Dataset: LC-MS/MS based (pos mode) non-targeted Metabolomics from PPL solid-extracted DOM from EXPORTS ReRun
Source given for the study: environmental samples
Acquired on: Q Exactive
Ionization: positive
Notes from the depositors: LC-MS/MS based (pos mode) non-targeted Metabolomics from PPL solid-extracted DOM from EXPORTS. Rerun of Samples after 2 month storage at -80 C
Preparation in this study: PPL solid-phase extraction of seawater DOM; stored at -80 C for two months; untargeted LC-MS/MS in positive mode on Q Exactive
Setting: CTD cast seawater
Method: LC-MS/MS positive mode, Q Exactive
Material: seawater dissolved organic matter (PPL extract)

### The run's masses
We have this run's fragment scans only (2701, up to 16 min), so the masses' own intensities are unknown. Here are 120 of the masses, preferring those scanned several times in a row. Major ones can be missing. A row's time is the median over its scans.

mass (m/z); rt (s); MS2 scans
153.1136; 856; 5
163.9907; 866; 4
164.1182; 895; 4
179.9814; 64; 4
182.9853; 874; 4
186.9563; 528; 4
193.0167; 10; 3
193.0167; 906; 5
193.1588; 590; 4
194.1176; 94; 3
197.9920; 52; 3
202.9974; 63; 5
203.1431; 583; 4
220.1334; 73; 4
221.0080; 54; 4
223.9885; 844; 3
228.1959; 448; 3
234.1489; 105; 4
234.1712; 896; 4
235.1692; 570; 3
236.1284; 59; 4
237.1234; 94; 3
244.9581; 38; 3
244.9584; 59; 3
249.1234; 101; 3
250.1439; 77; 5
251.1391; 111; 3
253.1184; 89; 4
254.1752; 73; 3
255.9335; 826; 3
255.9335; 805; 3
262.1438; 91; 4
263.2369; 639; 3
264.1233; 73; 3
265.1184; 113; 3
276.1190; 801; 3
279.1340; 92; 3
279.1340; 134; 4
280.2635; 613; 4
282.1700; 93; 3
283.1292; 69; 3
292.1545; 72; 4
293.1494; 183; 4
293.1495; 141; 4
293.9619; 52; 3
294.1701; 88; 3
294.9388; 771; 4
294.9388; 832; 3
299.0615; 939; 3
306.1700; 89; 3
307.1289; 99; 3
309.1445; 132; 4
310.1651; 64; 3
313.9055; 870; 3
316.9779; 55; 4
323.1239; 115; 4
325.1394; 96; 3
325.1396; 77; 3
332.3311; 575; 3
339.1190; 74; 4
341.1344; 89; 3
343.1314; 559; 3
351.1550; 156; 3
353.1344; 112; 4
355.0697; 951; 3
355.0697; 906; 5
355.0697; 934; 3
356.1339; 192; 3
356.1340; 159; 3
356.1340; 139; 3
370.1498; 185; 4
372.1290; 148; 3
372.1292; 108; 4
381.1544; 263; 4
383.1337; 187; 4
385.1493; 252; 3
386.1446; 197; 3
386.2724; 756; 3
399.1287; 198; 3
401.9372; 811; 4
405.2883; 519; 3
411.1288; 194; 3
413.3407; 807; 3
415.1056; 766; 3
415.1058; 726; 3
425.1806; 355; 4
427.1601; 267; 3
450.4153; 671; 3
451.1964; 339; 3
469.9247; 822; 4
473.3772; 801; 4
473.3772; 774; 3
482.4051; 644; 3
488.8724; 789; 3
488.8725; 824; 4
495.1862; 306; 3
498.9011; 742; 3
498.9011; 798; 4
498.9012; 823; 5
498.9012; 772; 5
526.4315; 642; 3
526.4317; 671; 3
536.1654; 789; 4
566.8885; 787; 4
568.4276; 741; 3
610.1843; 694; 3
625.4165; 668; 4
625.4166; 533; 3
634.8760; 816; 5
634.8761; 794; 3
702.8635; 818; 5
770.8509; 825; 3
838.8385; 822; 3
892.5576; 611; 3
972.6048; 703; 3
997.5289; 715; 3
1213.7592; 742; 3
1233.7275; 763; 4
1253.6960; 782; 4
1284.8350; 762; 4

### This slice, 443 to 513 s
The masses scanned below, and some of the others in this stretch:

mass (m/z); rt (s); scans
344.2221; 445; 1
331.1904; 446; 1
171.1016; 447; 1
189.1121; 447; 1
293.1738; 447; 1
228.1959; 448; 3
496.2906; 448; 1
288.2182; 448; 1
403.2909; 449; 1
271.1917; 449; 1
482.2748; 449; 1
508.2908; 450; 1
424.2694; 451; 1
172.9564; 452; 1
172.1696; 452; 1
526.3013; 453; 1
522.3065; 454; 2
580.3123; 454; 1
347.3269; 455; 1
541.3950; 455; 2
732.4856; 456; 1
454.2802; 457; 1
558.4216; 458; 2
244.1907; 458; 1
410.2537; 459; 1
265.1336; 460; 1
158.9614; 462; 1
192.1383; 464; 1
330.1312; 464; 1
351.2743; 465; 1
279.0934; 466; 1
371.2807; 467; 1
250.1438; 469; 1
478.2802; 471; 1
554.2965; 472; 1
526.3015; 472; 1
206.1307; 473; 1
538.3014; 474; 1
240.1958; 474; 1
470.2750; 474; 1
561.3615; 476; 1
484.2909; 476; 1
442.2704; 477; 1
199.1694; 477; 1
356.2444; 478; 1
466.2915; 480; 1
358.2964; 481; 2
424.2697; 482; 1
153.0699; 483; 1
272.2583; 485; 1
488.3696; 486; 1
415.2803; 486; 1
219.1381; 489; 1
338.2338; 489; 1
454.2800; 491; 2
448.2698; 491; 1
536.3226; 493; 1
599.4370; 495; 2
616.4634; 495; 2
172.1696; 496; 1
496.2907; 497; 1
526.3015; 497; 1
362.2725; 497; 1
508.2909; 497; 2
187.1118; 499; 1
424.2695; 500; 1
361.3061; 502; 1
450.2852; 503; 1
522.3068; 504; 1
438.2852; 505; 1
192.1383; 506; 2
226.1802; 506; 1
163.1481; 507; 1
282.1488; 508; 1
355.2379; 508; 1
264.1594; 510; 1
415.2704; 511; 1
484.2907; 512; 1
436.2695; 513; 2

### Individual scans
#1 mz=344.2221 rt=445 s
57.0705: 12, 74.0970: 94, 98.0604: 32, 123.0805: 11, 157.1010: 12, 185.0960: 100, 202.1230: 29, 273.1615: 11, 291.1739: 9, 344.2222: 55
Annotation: Best ion formula, uncertain: C21H30NO3+. (p = 0.85).
Peaks: 57.0705: C4H9+; 74.0970: C4H12N+; 98.0604: C5H8NO+; 123.0805: C8H11O+; 157.1010: C12H13+; 185.0960: C13H13O+; 202.1230: C13H16NO+; 344.2222: precursor

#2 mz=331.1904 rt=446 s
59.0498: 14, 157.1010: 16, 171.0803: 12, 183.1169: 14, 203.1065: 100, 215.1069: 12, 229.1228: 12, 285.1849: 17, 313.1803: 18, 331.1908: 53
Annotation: [M+H]+ of C20H26O4; a weak lead is 15-Hydroxy-7-oxodehydroabietic acid, CC(C)(O)c1ccc2c(c1)C(=O)CC1C(C)(C(=O)O)CCCC21C or something close to it. (p = 0.54).
Chance of each structure for C20H26O4 [M+H]+: 15-Hydroxy-7-oxodehydroabietic acid, CC(C)(O)c1ccc2c(c1)C(=O)CC1C(C)(C(=O)O)CCCC21C, p=0.50; CC(C)c1cc2c(cc1O)C(=O)CC1C(C)(C(=O)O)CCCC21C, p=0.06; not listed, p=0.44
Peaks: 59.0498: C3H7O+; 157.1010: C12H13+; 171.0803: C12H11O+; 183.1169: C14H15+; 203.1065: C13H15O2+; 215.1069: C14H15O2+; 229.1228: C15H17O2+; 285.1849: C19H25O2+ loss of CH2O2; 313.1803: C20H25O3+ loss of H2O; 331.1908: precursor

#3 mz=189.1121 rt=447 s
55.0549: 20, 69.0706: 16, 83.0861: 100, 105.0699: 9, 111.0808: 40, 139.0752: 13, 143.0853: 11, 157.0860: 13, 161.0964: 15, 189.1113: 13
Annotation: C9H17O4+; most likely C9H16O4 as [M+H]+. No structure assigned. (p = 0.96).
Chance of each structure for C9H16O4 [M+H]+: Suberic acid monomethyl ester, COC(=O)CCCCCCC(=O)O, p=0.08; Azelaic acid, O=C(O)CCCCCCCC(=O)O, p=0.04; not listed, p=0.88
Peaks: 55.0549: C4H7+; 69.0706: C5H9+; 83.0861: C6H11+; 105.0699: C8H9+; 111.0808: C7H11O+ loss of C2H6O3; 139.0752: C8H11O2+; 157.0860: C8H13O3+ loss of CH4O; 189.1113: precursor

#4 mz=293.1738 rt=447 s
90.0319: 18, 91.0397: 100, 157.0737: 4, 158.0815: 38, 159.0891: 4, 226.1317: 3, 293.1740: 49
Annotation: Tentative formulas, best first: C16H22N4Na+ 0.77. If right, neutral C16H22N4, [M+Na]+.

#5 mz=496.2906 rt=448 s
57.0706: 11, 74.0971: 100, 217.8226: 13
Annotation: Fragments with one fitting formula: 74.0971 C4H12N+. Tentative formulas, best first: C26H42NO8+ 0.52.

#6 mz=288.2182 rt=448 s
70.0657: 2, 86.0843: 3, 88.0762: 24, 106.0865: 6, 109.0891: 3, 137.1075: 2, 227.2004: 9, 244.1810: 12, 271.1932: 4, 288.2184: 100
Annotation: Best ion formula, uncertain: C15H30NO4+. (p = 0.57).
Peaks: 70.0657: C4H8N+; 88.0762: C4H10NO+; 106.0865: C4H12NO2+; 227.2004: C14H27O2+ loss of CH3NO2; 288.2184: precursor

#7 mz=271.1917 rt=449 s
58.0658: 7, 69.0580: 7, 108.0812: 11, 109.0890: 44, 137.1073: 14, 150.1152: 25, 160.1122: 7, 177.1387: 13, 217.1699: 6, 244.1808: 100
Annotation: Neutral losses: HCN to 244.1808. Fragments with one fitting formula: 160.1122 C11H14N+, 137.1073 C8H13N2+, 108.0812 C7H10N+.

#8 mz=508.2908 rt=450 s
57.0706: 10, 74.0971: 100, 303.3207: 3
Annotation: Best ion formula, uncertain: C27H42NO8+. A better scan would help confirm this. (p = 0.71).
Peaks: 57.0706: C4H9+; 74.0971: C4H12N+

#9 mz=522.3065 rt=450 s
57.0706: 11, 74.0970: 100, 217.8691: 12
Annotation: Best ion formula, uncertain: C28H44NO8+. (p = 0.89). Likely class: Carboxylic acids and derivatives.
Peaks: 57.0706: C4H9+; 74.0970: C4H12N+

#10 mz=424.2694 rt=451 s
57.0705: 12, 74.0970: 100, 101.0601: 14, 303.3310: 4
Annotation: Best ion formula, uncertain: C23H38NO6+. (p = 0.56).
Peaks: 57.0705: C4H9+; 74.0970: C4H12N+; 101.0601: C5H9O2+

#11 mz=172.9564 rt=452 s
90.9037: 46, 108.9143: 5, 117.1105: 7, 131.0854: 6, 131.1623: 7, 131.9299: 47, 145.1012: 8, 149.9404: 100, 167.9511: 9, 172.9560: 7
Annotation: Likely inorganic or metal-containing ion. (p = 0.80)

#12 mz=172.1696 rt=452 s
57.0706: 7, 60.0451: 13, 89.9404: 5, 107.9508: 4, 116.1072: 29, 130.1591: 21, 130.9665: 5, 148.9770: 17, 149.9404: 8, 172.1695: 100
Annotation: [M+H]+ of C10H21NO; best candidate, uncertain: N,N-Dibutylacetamide, CCCCN(CCCC)C(C)=O. (p = 0.67). Likely class: Carboxylic acids and derivatives.
Chance of each structure for C10H21NO [M+H]+: N,N-Dibutylacetamide, CCCCN(CCCC)C(C)=O, p=0.67; not listed, p=0.33
Peaks: 57.0706: C4H9+; 60.0451: C2H6NO+; 116.1072: C6H14NO+ loss of C4H8; 130.1591: C8H20N+ loss of C2H2O; 172.1695: precursor

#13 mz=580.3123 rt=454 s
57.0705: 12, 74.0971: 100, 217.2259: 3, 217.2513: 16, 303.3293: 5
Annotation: Fragments with one fitting formula: 74.0971 C4H12N+, 57.0705 C4H9+. Tentative formulas, best first: C30H46NO10+ 0.38.

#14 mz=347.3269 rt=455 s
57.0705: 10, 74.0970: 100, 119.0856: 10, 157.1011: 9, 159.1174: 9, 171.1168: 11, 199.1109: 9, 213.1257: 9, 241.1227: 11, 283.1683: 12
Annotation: Best ion formula, uncertain: C19H43N2O3+. Another ion of the same compound would help confirm this. (p = 0.74).
Peaks: 57.0705: C4H9+; 74.0970: C4H12N+; 119.0856: C9H11+; 159.1174: C12H15+

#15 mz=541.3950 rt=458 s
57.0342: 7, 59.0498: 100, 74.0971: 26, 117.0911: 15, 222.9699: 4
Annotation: Likely PPG (9), CC(O)COC(C)COC(C)COC(C)COC(C)COC(C)COC(C)COC(C)COC(C)CO (C27H56O10, [M+H]+). (p = 0.72). Likely class: Organooxygen compounds.
Chance of each structure for C27H56O10 [M+H]+: PPG (9), CC(O)COC(C)COC(C)COC(C)COC(C)COC(C)COC(C)COC(C)COC(C)CO, p=0.72; not listed, p=0.28
Peaks: 57.0342: C3H5O+; 59.0498: C3H7O+; 117.0911: C6H13O2+

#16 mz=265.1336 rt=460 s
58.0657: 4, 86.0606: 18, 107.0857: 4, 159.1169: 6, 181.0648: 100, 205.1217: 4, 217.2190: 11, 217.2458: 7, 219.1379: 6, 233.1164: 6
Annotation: C17H17N2O+; most likely C17H16N2O as [M+H]+. No structure assigned. (p = 0.83).
Chance of each structure for C17H16N2O [M+H]+: N-(2-cyanopropan-2-yl)-4-phenylbenzamide, CC(C)(C#N)NC(=O)c1ccc(-c2ccccc2)cc1, p=0.18; not listed, p=0.82
Peaks: 58.0657: C3H8N+; 86.0606: C4H8NO+; 181.0648: C13H9O+ loss of C4H8N2

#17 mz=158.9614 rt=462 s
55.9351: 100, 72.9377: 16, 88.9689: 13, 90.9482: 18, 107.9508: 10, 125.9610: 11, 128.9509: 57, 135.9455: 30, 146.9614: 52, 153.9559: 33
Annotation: Likely salt cluster ion. (p = 0.80)

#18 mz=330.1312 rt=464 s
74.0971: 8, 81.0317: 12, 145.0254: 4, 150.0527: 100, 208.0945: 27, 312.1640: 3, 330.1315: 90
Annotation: Best ion formula, uncertain: C16H21NNaO5+. (p = 0.68).
Peaks: 74.0971: C4H12N+; 81.0317: C3H6NaO+; 150.0527: C6H9NNaO2+; 208.0945: C9H15NNaO3+; 330.1315: precursor

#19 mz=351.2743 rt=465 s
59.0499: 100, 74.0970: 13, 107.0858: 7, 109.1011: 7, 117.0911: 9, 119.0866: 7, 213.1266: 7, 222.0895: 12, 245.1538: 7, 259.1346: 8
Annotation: Best ion formula, uncertain: C18H39O6+. (p = 0.54).
Peaks: 59.0499: C3H7O+; 107.0858: C8H11+; 109.1011: C8H13+; 117.0911: C6H13O2+; 119.0866: C9H11+

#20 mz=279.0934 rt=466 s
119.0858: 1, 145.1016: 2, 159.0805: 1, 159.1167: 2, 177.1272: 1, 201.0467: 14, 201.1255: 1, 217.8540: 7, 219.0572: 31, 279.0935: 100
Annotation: Best ion formula, uncertain: C18H16OP+.

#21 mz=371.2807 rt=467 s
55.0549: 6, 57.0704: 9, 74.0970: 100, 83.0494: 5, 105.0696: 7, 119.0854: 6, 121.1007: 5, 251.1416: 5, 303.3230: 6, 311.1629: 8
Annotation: Fragments with one fitting formula: 83.0494 C5H7O+, 74.0970 C4H12N+, 57.0704 C4H9+. Tentative formulas, best first: C22H35N4O+ 0.18.

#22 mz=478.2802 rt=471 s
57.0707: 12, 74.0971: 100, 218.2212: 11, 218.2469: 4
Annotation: Fragments with one fitting formula: 74.0971 C4H12N+. Tentative formulas, best first: C26H40NO7+ 0.31.

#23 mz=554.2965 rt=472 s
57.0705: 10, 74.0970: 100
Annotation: Fragments with one fitting formula: 74.0970 C4H12N+. Tentative formulas, best first: C28H44NO10+ 0.49.

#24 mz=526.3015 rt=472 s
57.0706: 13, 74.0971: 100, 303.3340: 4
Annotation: Best ion formula, uncertain: C27H44NO9+. Another ion of the same compound would help confirm this. (p = 0.80).
Peaks: 57.0706: C4H9+; 74.0971: C4H12N+

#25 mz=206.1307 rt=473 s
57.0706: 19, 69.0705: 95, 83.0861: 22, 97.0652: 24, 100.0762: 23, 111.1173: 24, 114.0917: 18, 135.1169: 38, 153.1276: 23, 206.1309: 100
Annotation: Fragments with one fitting formula: 153.1276 C10H17O+, 135.1169 C10H15+, 114.0917 C6H12NO+, 111.1173 C8H15+, 100.0762 C5H10NO+, 97.0652 C6H9O+, 83.0861 C6H11+, 69.0705 C5H9+.

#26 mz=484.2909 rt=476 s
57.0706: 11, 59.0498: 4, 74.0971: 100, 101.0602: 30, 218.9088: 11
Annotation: Best ion formula, uncertain: C25H42NO8+. A better scan would help confirm this. (p = 0.70).
Peaks: 57.0706: C4H9+; 59.0498: C3H7O+; 74.0971: C4H12N+; 101.0602: C5H9O2+

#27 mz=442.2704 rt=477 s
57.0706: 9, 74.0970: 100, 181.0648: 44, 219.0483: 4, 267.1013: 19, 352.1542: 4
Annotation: Tentative formulas, best first: C25H36N3O4+ 0.75. If right, neutral C25H35N3O4, [M+H]+. Under C25H36N3O4+: fragments: 181.0648 C13H9O+, 74.0970 C4H12N+, 57.0706 C4H9+.

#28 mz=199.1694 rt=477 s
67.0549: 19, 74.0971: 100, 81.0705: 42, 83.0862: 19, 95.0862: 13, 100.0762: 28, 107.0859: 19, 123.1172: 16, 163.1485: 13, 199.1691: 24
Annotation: Ion formula C12H23O2+; adduct and structure open. (p = 1.00).
Peaks: 67.0549: C5H7+; 81.0705: C6H9+; 83.0862: C6H11+; 95.0862: C7H11+; 107.0859: C8H11+; 123.1172: C9H15+ loss of C3H8O2; 163.1485: C12H19+ loss of 2 H2O; 199.1691: precursor

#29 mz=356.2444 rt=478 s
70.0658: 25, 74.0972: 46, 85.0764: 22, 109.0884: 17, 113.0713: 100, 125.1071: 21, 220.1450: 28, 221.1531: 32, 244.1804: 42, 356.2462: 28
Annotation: Fragments with one fitting formula: 113.0713 C5H9N2O+, 85.0764 C4H9N2+.

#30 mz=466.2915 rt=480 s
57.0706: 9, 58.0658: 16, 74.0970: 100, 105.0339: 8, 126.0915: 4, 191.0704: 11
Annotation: Tentative formulas, best first: C24H40N3O6+ 0.74; C22H45NO7P+ 0.09. If right, neutral C24H39N3O6, [M+H]+. Under C24H40N3O6+: fragments: 191.0704 C11H11O3+, 126.0915 C7H12NO+, 105.0339 C7H5O+, 74.0970 C4H12N+, 58.0658 C3H8N+, 57.0706 C4H9+.

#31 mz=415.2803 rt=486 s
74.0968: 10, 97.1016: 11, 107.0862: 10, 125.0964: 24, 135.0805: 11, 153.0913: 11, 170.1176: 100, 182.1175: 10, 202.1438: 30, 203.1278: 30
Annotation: Best ion formula, uncertain: C21H39N2O6+. (p = 0.68).
Chance of each structure for C21H38N2O6 [M+H]+: COC(=O)CCCCCCCC(=O)NCNC(=O)CCCCCCCC(=O)OC (in silico), p=0.12; not listed, p=0.88
Peaks: 74.0968: C4H12N+; 97.1016: C7H13+; 107.0862: C8H11+; 125.0964: C8H13O+; 135.0805: C9H11O+; 153.0913: C9H13O2+; 170.1176: C9H16NO2+; 182.1175: C10H16NO2+; 202.1438: C10H20NO3+; 203.1278: C10H19O4+

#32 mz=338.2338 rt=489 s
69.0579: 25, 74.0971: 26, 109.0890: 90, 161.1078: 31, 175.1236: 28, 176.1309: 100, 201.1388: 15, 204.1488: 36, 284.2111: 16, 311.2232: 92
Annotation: Neutral losses: HCN to 311.2232. Tentative formulas, best first: C20H28N5+ 0.59. Under C20H28N5+: assigned ions: 311.2232 C19H27N4+, 201.1388 C13H17N2+, 175.1236 C11H15N2+, 161.1078 C10H13N2+, 74.0971 C4H12N+.

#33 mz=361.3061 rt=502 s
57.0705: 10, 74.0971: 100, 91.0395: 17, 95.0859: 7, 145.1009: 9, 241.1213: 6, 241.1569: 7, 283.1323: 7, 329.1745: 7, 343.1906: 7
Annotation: Fragments with one fitting formula: 95.0859 C7H11+, 91.0395 C3H7O3+, 74.0971 C4H12N+. Tentative formulas, best first: C19H41N2O4+ 0.33.

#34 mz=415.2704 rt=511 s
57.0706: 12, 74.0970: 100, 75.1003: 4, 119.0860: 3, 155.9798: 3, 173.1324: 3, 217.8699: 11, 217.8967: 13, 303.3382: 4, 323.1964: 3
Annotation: Fragments with one fitting formula: 74.0970 C4H12N+. Tentative formulas, best first: C23H35N4O3+ 0.11.

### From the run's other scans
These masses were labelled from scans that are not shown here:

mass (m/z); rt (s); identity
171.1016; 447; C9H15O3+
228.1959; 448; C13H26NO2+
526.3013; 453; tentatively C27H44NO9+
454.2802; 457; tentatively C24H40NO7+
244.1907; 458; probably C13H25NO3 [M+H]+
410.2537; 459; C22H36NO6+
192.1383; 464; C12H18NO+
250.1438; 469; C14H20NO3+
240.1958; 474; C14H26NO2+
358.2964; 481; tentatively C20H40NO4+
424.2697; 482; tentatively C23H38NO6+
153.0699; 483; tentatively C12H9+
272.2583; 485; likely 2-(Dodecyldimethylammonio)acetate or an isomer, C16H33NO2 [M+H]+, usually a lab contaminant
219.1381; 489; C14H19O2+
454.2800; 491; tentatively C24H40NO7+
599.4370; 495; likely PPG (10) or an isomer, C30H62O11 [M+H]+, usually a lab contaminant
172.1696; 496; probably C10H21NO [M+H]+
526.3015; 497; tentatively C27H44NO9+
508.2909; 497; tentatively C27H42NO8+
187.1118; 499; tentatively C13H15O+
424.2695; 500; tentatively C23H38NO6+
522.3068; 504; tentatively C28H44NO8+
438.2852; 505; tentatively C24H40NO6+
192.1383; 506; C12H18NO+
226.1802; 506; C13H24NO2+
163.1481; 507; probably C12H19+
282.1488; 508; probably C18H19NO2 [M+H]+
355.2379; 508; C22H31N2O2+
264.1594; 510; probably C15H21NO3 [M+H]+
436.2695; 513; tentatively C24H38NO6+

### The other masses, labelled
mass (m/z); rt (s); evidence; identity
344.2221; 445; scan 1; tentatively C21H30NO3+
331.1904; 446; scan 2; tentatively 15-Hydroxy-7-oxodehydroabietic acid or an isomer, C20H26O4 [M+H]+
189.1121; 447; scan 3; probably C9H16O4 [M+H]+
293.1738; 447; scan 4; unknown
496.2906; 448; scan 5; unknown
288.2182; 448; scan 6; tentatively C15H30NO4+
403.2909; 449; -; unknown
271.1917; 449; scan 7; unknown
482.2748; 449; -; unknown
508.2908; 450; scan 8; tentatively C27H42NO8+
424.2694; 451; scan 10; tentatively C23H38NO6+
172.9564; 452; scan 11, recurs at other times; probably an inorganic or metal-containing ion (perhaps background, or a peak's tail)
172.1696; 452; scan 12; tentatively N,N-Dibutylacetamide, C10H21NO [M+H]+, usually a lab contaminant
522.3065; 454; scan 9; tentatively C28H44NO8+
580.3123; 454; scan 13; unknown
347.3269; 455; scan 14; tentatively C19H43N2O3+
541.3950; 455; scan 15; likely PPG (9), C27H56O10 [M+H]+, usually a lab contaminant
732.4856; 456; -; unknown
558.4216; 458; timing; probably [M+NH4]+ of the molecule that gives 541.3950 (likely PPG (9)), usually a lab contaminant
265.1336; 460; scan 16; probably C17H16N2O [M+H]+
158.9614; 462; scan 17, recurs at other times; probably a salt cluster ion (perhaps background, or a peak's tail)
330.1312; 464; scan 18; tentatively C16H21NNaO5+
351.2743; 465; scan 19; tentatively C18H39O6+
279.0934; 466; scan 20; tentatively C18H16OP+
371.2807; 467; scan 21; unknown
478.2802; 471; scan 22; unknown
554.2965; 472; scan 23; unknown
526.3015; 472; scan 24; tentatively C27H44NO9+
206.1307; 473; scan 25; unknown
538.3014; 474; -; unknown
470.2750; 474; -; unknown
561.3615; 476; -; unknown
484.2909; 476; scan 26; tentatively C25H42NO8+
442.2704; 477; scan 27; unknown
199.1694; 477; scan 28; C12H23O2+
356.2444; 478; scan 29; unknown
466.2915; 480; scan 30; unknown
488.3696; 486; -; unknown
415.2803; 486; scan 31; tentatively C21H39N2O6+
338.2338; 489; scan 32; unknown
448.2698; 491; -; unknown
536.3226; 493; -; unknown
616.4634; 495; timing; probably [M+NH4]+ of the molecule that gives 599.4370 (likely PPG (10) or an isomer), usually a lab contaminant
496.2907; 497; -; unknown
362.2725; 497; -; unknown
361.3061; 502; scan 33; unknown
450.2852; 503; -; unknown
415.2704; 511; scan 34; unknown
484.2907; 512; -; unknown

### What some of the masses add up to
- At 455 s, 2 masses probably come from one molecule, likely PPG (9) (C27H56O10), usually a lab contaminant: 541.3950 [M+H]+ and 558.4216 [M+NH4]+.
- At 495 s, 2 masses probably come from one molecule, likely PPG (10) or an isomer (C30H62O11), usually a lab contaminant: 599.4370 [M+H]+ and 616.4634 [M+NH4]+.